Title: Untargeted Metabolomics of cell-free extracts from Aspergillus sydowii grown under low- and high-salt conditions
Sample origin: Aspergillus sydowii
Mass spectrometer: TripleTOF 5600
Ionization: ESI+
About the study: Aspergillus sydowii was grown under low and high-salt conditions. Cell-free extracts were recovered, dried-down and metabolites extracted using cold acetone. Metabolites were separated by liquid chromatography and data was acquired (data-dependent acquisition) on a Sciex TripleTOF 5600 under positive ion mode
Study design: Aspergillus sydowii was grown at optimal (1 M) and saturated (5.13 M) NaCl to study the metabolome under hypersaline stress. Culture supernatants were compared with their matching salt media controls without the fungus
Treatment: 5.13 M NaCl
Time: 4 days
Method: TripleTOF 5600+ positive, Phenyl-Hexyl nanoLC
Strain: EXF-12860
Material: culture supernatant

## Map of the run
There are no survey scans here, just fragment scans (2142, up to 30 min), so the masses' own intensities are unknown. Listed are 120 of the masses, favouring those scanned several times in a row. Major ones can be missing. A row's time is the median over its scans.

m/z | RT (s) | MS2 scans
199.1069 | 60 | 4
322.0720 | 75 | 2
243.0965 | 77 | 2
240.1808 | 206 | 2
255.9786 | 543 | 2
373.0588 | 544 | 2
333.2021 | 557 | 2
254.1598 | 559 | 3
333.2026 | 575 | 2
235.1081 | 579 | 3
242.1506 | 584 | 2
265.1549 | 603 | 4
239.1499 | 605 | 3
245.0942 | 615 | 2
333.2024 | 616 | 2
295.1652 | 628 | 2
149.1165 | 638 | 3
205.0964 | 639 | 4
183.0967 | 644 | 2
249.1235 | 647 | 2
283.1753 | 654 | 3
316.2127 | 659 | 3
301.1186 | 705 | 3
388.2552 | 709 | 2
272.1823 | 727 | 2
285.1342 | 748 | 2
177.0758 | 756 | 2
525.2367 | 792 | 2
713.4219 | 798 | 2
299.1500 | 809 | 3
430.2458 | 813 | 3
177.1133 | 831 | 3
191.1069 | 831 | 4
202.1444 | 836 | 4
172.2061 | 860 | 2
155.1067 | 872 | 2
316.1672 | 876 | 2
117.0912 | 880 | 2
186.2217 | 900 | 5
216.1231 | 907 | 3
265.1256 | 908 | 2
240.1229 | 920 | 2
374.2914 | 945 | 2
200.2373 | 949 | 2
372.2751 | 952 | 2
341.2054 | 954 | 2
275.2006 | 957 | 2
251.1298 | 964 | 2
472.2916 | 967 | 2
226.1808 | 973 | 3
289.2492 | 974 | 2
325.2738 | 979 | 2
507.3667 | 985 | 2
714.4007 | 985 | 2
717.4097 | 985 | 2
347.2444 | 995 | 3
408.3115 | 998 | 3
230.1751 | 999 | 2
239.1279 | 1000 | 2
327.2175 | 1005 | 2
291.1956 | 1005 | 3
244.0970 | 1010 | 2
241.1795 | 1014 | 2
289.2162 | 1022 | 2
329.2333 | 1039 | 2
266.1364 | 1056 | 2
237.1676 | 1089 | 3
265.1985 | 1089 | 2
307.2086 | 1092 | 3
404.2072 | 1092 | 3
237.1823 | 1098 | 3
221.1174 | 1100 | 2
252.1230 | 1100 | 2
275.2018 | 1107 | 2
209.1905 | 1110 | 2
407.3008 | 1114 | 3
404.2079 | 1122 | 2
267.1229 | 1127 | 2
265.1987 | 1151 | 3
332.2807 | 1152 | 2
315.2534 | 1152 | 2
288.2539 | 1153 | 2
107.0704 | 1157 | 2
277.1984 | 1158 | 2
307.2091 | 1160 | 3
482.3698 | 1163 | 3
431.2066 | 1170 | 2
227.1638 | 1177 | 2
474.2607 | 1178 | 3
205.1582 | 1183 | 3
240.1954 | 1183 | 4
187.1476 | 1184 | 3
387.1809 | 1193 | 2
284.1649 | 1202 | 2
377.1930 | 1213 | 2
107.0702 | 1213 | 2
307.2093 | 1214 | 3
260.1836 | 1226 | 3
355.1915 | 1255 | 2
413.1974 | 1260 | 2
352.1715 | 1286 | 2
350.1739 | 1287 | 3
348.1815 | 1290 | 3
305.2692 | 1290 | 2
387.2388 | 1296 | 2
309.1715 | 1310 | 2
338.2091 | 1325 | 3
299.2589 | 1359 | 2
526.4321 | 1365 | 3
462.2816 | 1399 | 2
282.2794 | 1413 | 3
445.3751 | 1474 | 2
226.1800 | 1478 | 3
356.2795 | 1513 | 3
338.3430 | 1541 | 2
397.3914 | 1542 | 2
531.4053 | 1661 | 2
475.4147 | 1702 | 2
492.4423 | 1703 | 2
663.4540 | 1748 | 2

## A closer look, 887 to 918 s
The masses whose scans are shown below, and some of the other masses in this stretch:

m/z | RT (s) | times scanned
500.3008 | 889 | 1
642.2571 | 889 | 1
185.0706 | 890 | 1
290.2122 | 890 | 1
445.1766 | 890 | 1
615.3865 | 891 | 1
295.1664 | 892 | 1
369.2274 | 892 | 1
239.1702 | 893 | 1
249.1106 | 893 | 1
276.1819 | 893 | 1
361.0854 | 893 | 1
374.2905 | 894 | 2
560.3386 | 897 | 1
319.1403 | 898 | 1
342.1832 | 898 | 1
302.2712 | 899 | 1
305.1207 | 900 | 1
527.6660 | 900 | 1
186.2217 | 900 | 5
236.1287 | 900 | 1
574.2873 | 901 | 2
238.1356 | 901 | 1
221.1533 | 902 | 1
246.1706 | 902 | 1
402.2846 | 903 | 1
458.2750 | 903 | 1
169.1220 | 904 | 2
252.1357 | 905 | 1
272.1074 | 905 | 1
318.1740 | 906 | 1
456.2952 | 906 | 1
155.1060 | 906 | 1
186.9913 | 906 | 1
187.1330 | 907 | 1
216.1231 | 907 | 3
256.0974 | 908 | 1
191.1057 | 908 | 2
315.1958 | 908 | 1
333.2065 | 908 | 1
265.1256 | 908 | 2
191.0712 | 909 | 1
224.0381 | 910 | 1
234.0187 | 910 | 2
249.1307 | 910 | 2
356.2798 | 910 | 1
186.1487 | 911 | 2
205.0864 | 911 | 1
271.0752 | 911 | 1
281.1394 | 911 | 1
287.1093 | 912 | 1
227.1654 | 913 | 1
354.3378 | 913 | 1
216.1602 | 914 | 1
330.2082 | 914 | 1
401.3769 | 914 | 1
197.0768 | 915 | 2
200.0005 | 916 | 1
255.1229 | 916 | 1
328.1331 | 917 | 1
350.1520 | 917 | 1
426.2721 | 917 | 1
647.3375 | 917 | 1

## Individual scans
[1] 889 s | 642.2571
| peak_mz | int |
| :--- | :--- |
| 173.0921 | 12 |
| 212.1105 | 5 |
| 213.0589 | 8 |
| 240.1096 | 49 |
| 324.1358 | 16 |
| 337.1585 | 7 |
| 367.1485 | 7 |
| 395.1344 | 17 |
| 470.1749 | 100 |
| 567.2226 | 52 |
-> Ion C26H40N7O10S+, likely [M+H]+ of C26H39N7O10S; structure open.
Structure candidates for C26H39N7O10S [M+H]+, most likely first: COc1cc(C)c(S(=O)(=O)NC(N)=NCCCC(NC(=O)N2CCCC2C(=O)NCC(=O)O)C(=O)NCC(=O)O)c(C)c1C (in silico) 0.16 | something else 0.84
Fragment ions: 567.2226 = C24H35N6O8S+ loss of C2H5NO2 | 173.0921 = C7H13N2O3+

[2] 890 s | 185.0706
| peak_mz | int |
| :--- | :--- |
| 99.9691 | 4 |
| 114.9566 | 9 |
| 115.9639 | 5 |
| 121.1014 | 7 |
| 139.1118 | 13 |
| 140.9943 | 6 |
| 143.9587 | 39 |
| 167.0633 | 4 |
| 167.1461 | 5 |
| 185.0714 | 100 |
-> Not annotated.

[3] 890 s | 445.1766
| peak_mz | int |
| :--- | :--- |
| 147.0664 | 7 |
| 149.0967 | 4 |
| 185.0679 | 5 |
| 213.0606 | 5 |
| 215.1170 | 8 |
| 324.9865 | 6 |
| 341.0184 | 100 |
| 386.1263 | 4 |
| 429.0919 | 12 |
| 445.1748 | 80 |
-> Likely siloxane background ion.

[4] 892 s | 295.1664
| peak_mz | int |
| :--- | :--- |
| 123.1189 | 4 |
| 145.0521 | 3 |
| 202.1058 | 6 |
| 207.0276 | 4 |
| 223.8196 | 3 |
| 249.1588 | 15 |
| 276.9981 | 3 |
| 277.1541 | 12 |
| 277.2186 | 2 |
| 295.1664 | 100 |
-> Tentative composition C15H23N2O4+.
Fragment ions: 295.1664 = precursor | 277.1541 = C15H21N2O3+ loss of H2O | 249.1588 = C14H21N2O2+ loss of CH2O2 | 145.0521 = C9H7NO+•

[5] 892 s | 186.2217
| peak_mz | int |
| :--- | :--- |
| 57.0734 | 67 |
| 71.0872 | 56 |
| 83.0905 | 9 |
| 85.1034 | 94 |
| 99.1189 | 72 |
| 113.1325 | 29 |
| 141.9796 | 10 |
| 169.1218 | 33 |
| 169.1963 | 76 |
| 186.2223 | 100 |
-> Ion formula C12H28N+; adduct and structure open. This scan alone may not settle the call. Some main peaks are unassigned, so the spectrum may be mixed.

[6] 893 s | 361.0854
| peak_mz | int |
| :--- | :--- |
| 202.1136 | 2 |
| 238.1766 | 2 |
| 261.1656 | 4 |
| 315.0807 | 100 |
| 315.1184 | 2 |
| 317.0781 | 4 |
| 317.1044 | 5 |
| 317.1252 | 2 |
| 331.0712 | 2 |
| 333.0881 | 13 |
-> Neutral losses: CH2O2 to 315.0807. Candidate ion formulas, none certain: C18H18O6P+ 0.15.

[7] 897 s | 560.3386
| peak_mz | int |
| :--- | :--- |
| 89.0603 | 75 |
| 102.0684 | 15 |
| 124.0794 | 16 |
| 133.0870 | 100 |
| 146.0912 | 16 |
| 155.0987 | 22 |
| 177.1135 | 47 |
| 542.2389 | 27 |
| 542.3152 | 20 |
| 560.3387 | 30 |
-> Fragments with one fitting formula: 133.0870 C6H13O3+, 89.0603 C4H9O2+. Commonly read as 133.0870 (polyethylene glycol unit), 89.0603 (polyethylene glycol unit), though other structures fit.

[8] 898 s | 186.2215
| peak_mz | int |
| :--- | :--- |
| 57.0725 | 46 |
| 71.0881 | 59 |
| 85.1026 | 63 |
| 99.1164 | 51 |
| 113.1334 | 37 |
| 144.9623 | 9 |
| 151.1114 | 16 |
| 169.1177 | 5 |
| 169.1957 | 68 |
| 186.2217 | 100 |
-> Ion formula C12H28N+; adduct and structure open.

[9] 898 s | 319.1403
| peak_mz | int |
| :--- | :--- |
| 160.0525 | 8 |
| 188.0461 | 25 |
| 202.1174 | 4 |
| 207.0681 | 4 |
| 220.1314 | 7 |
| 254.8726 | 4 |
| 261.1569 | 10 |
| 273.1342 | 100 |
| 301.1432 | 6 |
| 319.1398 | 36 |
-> Neutral losses: CH2O2 to 273.1342. Candidate ion formulas, none certain: C15H19N4O4+ 0.30.

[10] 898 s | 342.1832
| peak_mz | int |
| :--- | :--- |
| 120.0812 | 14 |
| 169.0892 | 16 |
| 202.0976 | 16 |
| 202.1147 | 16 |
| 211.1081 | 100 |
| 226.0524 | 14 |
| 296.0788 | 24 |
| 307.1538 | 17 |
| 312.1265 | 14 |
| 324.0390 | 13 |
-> Fragments with one fitting formula: 120.0812 C8H10N+.

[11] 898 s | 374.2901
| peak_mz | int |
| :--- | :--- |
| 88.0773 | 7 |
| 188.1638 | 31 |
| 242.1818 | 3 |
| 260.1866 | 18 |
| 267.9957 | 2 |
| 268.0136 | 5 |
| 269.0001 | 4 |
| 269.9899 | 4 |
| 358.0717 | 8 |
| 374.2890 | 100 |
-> Candidate ion formulas, none certain: C20H40NO5+ 0.75. Top candidate: [M+H]+ of C20H39NO5. Assuming C20H40NO5+: fragments: 260.1866 C13H26NO4+, 188.1638 C10H22NO2+.

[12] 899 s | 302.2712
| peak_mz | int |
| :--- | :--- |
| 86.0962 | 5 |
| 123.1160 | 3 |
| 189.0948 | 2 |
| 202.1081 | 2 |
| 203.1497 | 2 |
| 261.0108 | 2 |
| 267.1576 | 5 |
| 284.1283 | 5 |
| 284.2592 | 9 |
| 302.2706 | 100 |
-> Neutral losses: H2O to 284.2592. Fragments with one fitting formula: 86.0962 C5H12N+. Commonly read as 86.0962 (leucine or isoleucine immonium), though other structures fit.

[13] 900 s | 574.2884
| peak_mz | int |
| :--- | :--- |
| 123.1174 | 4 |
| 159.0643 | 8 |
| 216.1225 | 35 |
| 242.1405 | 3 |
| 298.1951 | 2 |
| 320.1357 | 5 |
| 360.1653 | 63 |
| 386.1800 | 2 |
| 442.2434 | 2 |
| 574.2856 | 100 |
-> Tentative composition C27H44NO12+. This scan alone may not settle the call.
Fragment ions: 574.2856 = precursor | 360.1653 = C16H26NO8+ | 320.1357 = C13H22NO8+ | 242.1405 = C12H20NO4+ | 216.1225 = C10H18NO4+ | 123.1174 = C9H15+

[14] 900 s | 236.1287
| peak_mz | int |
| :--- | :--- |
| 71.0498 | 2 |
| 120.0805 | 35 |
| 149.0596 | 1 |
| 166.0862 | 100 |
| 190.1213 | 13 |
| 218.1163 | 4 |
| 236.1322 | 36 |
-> Tentative composition C13H18NO3+.
Structure candidates for C13H17NO3 [M+H]+, most likely first: 2-(2-methylpropanoylamino)-3-phenylpropanoic acid, CC(C)C(=O)NC(Cc1ccccc1)C(=O)O 0.29 | Phe-C4:0, CCCC(=O)NC(Cc1ccccc1)C(=O)O 0.16 | something else 0.55
Fragment ions: 166.0862 = C9H12NO2+ loss of C4H6O | 120.0805 = C8H10N+

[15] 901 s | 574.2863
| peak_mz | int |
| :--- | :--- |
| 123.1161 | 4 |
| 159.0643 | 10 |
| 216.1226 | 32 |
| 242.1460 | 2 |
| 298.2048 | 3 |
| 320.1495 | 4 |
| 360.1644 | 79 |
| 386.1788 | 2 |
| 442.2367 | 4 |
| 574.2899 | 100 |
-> Tentative composition C27H44NO12+. This scan alone may not settle the call.
Fragment ions: 574.2899 = precursor | 360.1644 = C16H26NO8+ | 320.1495 = C17H22NO5+ | 216.1226 = C10H18NO4+ | 123.1161 = C9H15+

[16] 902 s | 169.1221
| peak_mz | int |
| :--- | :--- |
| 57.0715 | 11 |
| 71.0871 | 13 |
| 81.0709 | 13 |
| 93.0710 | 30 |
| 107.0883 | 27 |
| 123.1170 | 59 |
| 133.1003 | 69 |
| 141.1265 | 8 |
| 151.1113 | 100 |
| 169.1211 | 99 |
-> Neutral losses: H2O to 151.1113, 2 H2O to 133.1003, CH2O2 to 123.1170. Fragments with one fitting formula: 123.1170 C9H15+, 93.0710 C7H9+, 81.0709 C6H9+.

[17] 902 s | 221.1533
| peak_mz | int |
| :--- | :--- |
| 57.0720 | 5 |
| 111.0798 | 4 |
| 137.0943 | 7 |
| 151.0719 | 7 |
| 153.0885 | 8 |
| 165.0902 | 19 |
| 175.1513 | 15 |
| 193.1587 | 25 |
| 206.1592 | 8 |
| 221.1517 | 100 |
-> Neutral losses: CO to 193.1587, C4H8 to 165.0902.

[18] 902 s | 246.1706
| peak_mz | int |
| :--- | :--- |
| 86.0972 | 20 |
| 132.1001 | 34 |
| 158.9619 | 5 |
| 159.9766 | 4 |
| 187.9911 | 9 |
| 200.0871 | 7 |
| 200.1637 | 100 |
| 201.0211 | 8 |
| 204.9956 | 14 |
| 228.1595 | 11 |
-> Neutral losses: H2O to 228.1595. Fragments with one fitting formula: 86.0972 C5H12N+. Commonly read as 86.0972 (leucine or isoleucine immonium), though other structures fit.

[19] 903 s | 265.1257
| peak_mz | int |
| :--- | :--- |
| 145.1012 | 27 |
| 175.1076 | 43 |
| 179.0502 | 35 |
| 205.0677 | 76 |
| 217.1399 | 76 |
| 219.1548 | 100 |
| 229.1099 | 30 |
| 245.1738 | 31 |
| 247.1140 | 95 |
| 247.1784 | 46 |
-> Neutral losses: H2O to 247.1140. Fragments with one fitting formula: 145.1012 C11H13+.

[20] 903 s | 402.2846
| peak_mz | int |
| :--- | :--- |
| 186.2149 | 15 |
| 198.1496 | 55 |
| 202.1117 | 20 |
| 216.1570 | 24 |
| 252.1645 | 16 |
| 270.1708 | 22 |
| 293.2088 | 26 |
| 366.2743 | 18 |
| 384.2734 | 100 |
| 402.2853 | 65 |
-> Neutral losses: H2O to 384.2734.

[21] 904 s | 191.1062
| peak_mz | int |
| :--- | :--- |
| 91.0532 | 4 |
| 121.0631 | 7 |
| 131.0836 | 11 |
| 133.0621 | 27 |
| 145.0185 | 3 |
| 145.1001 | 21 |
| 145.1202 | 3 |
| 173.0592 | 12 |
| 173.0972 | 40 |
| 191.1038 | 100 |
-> Ion C10H16NaO2+, likely [M+Na]+ of C10H16O2; structure open. Another ion of the same compound would help confirm this.
Fragment ions: 191.1038 = precursor | 133.0621 = C7H10NaO+ loss of C3H6O | 121.0631 = C6H10NaO+ loss of C4H6O

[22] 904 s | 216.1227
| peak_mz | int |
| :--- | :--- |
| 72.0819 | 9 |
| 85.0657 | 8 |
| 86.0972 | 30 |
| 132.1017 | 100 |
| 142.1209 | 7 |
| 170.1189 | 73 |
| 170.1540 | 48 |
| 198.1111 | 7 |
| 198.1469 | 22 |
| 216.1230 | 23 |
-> Ion C10H18NO4+, likely [M+H]+ of C10H17NO4; structure open. Class: Carboxylic acids and derivatives.
Fragment ions: 216.1230 = precursor | 170.1189 = C9H16NO2+ loss of CH2O2 | 132.1017 = C6H14NO2+ loss of C4H4O2 | 86.0972 = C5H12N+ | 85.0657 = C5H9O+ | 72.0819 = C4H10N+

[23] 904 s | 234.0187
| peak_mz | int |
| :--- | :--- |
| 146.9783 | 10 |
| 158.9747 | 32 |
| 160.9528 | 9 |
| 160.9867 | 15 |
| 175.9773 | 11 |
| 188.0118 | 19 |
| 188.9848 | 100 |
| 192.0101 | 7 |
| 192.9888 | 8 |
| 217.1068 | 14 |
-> Likely inorganic or metal-containing ion.

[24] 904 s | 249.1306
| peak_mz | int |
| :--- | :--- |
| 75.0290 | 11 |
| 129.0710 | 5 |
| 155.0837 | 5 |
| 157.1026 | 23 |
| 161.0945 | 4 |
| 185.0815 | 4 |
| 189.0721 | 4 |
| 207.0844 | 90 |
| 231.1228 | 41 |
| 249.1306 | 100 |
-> Neutral losses: C3H6 to 207.0844. Fragments with one fitting formula: 157.1026 C12H13+, 129.0710 C10H9+.

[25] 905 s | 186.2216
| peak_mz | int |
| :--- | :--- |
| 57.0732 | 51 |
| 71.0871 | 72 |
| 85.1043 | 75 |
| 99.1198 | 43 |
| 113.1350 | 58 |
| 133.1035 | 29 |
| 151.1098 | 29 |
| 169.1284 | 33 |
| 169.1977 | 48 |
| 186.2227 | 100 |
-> No annotation.

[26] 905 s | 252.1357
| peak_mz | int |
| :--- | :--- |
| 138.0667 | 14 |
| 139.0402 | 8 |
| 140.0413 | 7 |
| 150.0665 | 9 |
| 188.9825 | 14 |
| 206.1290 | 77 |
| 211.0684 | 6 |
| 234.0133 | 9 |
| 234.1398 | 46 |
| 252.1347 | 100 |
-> Ion C12H18N3O3+, likely [M+H]+ of C12H17N3O3; structure open.
Fragment ions: 252.1347 = precursor | 206.1290 = C11H16N3O+ loss of CH2O2 | 150.0665 = C7H8N3O+ | 139.0402 = C7H7O3+ | 138.0667 = C6H8N3O+

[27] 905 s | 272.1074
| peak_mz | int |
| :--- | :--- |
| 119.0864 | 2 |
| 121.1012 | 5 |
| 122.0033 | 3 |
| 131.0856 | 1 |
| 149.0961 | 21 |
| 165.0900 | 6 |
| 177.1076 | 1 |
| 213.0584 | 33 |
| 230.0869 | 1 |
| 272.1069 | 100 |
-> Fragments with one fitting formula: 121.1012 C9H13+, 119.0864 C9H11+. Candidate ion formulas, none certain: C11H18N3O3S+ 0.40.

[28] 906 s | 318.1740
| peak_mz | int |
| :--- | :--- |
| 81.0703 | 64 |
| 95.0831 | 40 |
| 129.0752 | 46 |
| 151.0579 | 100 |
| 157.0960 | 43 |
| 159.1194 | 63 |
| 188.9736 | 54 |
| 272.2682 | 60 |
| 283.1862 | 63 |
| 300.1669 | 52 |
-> Fragments with one fitting formula: 81.0703 C6H9+.

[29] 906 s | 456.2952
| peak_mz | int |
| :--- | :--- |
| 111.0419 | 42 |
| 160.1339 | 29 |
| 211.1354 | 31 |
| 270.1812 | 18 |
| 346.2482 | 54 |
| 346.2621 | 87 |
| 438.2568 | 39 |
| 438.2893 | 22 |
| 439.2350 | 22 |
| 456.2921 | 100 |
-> Candidate ion formulas, none certain: C22H43NNaO7+ 0.12.

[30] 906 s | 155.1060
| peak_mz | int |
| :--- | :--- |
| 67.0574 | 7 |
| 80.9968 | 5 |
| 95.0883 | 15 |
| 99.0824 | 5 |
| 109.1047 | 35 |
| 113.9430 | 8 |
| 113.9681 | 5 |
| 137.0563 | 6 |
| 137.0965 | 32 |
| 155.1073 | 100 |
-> Tentative composition C9H15O2+. This scan alone may not settle the call.

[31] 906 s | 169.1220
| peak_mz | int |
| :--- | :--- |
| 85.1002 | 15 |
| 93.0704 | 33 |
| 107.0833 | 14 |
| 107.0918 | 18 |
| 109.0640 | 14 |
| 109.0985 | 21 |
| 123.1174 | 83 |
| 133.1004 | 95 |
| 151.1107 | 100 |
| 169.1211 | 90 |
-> Neutral losses: H2O to 151.1107, 2 H2O to 133.1004, CH2O2 to 123.1174. Fragments with one fitting formula: 123.1174 C9H15+, 93.0704 C7H9+, 85.1002 C6H13+.

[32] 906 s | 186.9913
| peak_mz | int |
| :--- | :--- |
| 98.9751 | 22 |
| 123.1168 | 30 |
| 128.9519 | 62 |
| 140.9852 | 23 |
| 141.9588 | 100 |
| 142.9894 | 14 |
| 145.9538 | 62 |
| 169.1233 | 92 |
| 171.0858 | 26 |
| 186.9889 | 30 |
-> Likely inorganic or metal-containing ion. This scan alone may not settle the call.

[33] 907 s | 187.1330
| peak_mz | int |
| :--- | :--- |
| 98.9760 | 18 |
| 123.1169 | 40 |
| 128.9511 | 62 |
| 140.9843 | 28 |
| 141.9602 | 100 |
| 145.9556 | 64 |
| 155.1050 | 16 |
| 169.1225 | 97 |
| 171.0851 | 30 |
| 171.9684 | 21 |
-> Ion formula C10H19O3+; adduct and structure open. Another ion of the same compound would help confirm this. Some main peaks are unassigned, so the spectrum may be mixed.

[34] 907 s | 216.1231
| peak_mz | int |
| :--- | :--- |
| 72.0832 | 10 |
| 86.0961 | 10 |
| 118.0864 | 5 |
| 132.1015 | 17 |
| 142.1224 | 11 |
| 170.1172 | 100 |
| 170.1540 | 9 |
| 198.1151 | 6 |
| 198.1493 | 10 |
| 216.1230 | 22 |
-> Ion C10H18NO4+, likely [M+H]+ of C10H17NO4; structure open.
Fragment ions: 216.1230 = precursor | 170.1172 = C9H16NO2+ loss of CH2O2 | 142.1224 = C8H16NO+ loss of C2H2O3 | 132.1015 = C6H14NO2+ loss of C4H4O2 | 118.0864 = C5H12NO2+ loss of C5H6O2 | 86.0961 = C5H12N+

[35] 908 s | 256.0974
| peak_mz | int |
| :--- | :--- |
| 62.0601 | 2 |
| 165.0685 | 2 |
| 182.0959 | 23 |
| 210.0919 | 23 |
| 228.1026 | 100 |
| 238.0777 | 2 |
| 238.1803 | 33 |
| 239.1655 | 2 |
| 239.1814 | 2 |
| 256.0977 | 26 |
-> Ion C15H14NO3+, likely [M+H]+ of C15H13NO3; structure open.
Structure candidates for C15H13NO3 [M+H]+, most likely first: O=Cc1ccc2n1C(Cc1ccccc1)C(=O)OC2 0.31 | something else 0.69
Fragment ions: 256.0977 = precursor | 228.1026 = C14H14NO2+ loss of CO | 210.0919 = C14H12NO+ loss of CH2O2 | 182.0959 = C13H12N+ loss of C2H2O3

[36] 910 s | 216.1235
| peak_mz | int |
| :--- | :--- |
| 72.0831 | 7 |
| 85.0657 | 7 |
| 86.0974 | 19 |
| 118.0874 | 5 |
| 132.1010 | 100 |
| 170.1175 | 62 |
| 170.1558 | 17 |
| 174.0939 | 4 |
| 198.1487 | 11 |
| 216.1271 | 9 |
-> Tentative composition C10H18NO4+. This spectrum alone may not be enough to confirm it.

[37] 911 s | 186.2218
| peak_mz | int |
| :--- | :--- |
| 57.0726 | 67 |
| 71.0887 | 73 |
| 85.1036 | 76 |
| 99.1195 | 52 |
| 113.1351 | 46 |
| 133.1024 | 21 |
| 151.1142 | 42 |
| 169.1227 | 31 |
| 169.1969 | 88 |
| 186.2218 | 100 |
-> Tentative composition C12H28N+. Possibly formed in the source. Some main peaks are unassigned, so the spectrum may be mixed.

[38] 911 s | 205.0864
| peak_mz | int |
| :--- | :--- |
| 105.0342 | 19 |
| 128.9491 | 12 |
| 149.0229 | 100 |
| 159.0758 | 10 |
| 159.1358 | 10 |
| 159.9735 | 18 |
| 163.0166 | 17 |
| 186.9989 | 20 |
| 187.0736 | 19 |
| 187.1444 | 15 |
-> Ion C12H13O3+, likely [M+H]+ of C12H12O3; structure open.

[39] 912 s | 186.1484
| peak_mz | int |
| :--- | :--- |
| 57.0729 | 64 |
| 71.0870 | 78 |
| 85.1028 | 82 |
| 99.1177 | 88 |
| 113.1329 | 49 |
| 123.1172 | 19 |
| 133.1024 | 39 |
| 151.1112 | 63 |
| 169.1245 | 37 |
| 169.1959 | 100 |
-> Elutes with scan 21, and together they fit one molecule, C10H16O2, as [M+Na]+ there and [M+NH4]+ here. That would make the ion C10H20NO2+.

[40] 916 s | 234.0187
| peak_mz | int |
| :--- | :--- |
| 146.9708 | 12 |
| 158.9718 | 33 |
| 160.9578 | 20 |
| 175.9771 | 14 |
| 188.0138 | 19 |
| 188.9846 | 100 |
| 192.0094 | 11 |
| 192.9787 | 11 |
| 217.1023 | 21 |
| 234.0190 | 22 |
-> Likely inorganic or metal-containing ion.

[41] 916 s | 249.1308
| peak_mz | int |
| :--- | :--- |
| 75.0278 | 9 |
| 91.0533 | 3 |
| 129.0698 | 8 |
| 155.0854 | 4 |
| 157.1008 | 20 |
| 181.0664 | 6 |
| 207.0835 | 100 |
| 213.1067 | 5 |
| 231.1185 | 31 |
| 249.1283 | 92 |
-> Neutral losses: C3H6 to 207.0835. Fragments with one fitting formula: 129.0698 C10H9+.

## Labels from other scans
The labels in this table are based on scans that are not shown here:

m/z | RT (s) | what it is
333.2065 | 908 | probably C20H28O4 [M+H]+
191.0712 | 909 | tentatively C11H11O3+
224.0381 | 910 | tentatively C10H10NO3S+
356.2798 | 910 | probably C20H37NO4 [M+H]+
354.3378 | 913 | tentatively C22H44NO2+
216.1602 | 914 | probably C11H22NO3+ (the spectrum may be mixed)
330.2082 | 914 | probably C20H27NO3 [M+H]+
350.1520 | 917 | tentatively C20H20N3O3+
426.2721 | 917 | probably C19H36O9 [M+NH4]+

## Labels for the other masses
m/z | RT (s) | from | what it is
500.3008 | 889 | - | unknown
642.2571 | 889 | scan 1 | probably C26H39N7O10S [M+H]+
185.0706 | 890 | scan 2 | unknown
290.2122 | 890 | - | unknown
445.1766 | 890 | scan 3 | probably a siloxane background ion
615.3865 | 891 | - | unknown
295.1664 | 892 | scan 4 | tentatively C15H23N2O4+
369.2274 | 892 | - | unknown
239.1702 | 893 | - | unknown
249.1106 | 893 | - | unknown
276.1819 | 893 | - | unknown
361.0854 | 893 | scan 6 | unknown
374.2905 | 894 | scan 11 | unknown
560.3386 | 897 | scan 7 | unknown
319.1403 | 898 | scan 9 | unknown
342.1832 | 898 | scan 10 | unknown
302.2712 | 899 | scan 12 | unknown
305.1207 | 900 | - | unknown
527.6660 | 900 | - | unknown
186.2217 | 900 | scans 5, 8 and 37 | probably C12H28N+ (the spectrum may be mixed)
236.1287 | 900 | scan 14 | tentatively C13H18NO3+
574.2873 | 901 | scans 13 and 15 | tentatively C27H44NO12+
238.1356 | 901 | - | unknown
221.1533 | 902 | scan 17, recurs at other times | unknown (perhaps background, or a peak's tail)
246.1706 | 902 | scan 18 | unknown
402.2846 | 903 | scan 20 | unknown
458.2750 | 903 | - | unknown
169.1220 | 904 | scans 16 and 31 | unknown
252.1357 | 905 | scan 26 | probably C12H17N3O3 [M+H]+
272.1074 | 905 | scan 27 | unknown
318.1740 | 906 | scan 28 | unknown
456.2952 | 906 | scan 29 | unknown
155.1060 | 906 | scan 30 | tentatively C9H15O2+
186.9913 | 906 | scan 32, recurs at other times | probably an inorganic or metal-containing ion (perhaps background, or a peak's tail)
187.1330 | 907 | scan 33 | probably C10H19O3+ (the spectrum may be mixed)
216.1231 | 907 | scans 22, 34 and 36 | probably C10H17NO4 [M+H]+
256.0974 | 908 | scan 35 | probably C15H13NO3 [M+H]+
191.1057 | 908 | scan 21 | probably C10H16O2 [M+Na]+
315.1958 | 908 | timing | probably [M+H-H2O]+ of the molecule that gives 333.2065 (C20H28O4)
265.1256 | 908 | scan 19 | unknown
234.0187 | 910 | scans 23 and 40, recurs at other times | probably an inorganic or metal-containing ion (perhaps background, or a peak's tail)
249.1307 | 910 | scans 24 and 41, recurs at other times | unknown (perhaps background, or a peak's tail)
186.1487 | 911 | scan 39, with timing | probably [M+NH4]+ of the molecule that gives 191.1057 (C10H16O2)
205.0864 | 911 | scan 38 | probably C12H12O3 [M+H]+
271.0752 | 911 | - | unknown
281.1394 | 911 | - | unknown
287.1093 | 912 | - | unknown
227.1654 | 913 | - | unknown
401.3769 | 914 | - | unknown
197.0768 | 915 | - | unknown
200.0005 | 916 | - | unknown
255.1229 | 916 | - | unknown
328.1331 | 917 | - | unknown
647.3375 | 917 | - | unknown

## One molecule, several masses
- At 908 s, 2 masses probably come from one molecule, C10H16O2: 191.1057 [M+Na]+ and 186.1487 [M+NH4]+.
- At 908 s, 2 masses probably come from one molecule, C20H28O4: 333.2065 [M+H]+ and 315.1958 [M+H-H2O]+.